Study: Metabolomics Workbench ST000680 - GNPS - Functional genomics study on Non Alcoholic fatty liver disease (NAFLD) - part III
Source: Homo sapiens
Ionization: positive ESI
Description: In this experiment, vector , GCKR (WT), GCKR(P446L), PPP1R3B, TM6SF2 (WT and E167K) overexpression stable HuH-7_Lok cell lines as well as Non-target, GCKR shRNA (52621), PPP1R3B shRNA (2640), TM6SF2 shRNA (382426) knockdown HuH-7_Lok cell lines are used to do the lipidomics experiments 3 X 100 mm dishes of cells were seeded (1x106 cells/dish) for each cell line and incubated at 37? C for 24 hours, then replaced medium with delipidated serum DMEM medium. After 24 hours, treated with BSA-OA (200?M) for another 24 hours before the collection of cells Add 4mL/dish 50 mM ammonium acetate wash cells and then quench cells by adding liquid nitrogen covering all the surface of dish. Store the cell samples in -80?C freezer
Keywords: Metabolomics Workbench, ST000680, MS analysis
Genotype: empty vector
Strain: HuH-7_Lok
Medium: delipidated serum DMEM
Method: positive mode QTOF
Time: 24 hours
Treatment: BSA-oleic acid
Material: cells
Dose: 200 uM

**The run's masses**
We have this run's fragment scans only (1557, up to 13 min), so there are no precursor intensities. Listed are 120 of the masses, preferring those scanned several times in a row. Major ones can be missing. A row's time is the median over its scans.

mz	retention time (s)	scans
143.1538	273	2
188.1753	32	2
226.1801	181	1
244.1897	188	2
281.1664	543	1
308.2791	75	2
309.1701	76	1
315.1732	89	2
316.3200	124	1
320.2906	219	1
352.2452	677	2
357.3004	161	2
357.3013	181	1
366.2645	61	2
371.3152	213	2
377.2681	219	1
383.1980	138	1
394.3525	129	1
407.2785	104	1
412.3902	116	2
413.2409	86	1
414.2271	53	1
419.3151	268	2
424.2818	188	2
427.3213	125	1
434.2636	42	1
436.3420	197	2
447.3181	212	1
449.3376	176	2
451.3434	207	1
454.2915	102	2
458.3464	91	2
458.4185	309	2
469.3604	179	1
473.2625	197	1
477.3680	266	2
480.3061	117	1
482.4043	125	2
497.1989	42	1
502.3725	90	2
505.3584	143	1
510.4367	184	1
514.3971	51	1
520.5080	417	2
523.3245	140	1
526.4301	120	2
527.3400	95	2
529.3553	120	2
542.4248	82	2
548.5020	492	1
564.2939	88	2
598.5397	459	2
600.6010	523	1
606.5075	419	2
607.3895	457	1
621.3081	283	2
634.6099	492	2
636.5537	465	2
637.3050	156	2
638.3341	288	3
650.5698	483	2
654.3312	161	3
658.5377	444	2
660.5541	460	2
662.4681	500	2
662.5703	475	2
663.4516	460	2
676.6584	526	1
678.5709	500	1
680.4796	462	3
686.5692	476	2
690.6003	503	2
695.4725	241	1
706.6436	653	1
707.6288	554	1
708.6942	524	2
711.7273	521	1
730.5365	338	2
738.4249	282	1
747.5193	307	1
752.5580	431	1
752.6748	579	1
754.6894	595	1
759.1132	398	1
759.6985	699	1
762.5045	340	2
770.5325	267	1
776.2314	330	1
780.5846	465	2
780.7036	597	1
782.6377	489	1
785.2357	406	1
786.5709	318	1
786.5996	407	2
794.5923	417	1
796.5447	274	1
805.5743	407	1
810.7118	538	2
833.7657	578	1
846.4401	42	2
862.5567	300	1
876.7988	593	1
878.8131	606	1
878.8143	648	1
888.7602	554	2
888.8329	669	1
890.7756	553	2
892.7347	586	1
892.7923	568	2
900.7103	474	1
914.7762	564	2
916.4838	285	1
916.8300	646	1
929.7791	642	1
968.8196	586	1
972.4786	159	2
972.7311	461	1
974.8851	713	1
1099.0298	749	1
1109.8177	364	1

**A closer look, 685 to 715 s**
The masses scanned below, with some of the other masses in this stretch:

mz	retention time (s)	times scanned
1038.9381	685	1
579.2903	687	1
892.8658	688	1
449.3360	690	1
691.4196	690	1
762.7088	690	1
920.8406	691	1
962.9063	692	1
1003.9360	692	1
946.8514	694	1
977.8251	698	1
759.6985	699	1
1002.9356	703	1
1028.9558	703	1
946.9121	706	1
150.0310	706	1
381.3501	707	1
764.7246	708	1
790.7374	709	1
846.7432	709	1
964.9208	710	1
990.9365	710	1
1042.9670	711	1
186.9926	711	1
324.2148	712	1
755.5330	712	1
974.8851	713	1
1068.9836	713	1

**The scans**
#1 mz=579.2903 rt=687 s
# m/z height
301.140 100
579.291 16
Ion formula probably C32H44NaO8+. This scan alone may not settle the call.
Fragment ions: 301.140: C16H22NaO4+; 579.291: C32H44NaO8+ precursor

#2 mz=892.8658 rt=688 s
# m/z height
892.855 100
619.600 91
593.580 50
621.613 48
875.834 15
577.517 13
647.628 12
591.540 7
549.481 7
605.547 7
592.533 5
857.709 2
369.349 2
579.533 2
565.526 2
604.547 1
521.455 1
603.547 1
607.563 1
The ion is C57H114NO5+. This scan alone may not settle the call.

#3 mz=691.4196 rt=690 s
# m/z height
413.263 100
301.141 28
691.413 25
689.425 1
Ion formula probably C40H60NaO8+. This scan alone may not settle the call.
Fragment ions: 301.141: C16H22NaO4+; 413.263: C24H38NaO4+; 691.413: C40H60NaO8+ precursor

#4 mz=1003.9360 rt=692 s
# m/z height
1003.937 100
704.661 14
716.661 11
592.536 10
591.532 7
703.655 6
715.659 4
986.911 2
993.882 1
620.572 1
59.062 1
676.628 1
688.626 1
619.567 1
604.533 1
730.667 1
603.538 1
Ion formula probably C64H124NO6+. The selected precursor is its M+1 isotope peak.

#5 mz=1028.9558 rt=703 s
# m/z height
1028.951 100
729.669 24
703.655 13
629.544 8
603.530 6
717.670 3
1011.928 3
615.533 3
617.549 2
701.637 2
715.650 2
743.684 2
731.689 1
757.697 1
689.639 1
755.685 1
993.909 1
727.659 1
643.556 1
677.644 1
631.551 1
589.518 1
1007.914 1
The ion is C66H126NO6+.

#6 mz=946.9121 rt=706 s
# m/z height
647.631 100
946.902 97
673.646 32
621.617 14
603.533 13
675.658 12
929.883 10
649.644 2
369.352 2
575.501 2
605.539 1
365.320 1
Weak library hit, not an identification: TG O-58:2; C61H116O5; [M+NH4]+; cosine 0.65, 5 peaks. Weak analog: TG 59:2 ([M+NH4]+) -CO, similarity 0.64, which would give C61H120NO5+.

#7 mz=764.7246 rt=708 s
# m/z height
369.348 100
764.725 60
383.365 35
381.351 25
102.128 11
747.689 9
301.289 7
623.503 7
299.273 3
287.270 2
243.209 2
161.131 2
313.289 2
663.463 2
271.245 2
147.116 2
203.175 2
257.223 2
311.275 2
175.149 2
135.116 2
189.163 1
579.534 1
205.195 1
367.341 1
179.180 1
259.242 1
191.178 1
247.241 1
Ion formula probably C52H94NO2+.

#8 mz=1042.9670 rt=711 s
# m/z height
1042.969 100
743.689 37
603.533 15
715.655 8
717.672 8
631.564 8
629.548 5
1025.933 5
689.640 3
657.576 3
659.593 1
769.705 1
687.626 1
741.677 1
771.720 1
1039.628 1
Ion formula probably C67H128NO6+.
Fragment ions: 603.533: C39H71O4+; 629.548: C41H73O4+; 631.564: C41H75O4+; 689.640: C45H85O4+; 715.655: C47H87O4+; 717.672: C47H89O4+; 743.689: C49H91O4+; 1042.969: C67H128NO6+ precursor

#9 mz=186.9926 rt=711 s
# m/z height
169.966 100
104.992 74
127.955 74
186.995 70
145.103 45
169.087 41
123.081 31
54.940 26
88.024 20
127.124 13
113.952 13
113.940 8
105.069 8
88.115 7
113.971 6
Mass differences fit NH3 to 169.966.

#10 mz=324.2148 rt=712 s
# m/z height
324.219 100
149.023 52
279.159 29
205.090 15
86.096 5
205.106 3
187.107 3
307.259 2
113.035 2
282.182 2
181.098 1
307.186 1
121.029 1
Ranked ion formulas (unconfirmed): C18H30NO4+ 0.45. Mass differences fit C2H7N to 279.159. Low-mass fragments fit 86.096 C5H12N+.

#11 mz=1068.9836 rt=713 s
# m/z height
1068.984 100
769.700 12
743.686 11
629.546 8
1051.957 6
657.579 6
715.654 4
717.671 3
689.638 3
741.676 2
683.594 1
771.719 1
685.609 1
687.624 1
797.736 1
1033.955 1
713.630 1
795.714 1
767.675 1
Ion formula probably C69H130NO6+.
Fragment ions: 629.546: C41H73O4+; 657.579: C43H77O4+; 683.594: C45H79O4+; 685.609: C45H81O4+; 687.624: C45H83O4+; 717.671: C47H89O4+; 741.676: C49H89O4+; 743.686: C49H91O4+; 771.719: C51H95O4+; 797.736: C53H97O4+; 1033.955: C69H125O5+ loss of H2O + NH3; 1051.957: C69H127O6+ loss of NH3; 1068.984: C69H130NO6+ precursor

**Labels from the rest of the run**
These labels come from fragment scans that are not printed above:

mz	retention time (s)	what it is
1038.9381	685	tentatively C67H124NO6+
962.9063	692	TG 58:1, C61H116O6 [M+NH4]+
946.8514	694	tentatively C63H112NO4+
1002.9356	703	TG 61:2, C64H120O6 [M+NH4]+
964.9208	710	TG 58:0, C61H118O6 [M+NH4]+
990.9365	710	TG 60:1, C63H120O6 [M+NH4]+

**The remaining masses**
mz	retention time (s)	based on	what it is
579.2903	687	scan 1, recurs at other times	tentatively C32H44NaO8+ (perhaps background, or a peak's tail)
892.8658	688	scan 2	probably C57H114NO5+
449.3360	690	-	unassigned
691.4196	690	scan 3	tentatively C40H60NaO8+
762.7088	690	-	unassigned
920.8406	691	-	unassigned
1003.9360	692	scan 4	perhaps an isotope peak of C64H124NO6+
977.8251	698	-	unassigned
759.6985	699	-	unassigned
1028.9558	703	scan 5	probably C66H126NO6+
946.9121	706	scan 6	unassigned
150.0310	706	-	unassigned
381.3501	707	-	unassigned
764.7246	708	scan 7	tentatively C52H94NO2+
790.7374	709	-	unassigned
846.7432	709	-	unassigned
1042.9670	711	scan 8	tentatively C67H128NO6+
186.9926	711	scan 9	unassigned
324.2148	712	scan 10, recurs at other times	unassigned (perhaps background, or a peak's tail)
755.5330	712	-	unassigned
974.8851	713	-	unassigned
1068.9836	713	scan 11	tentatively C69H130NO6+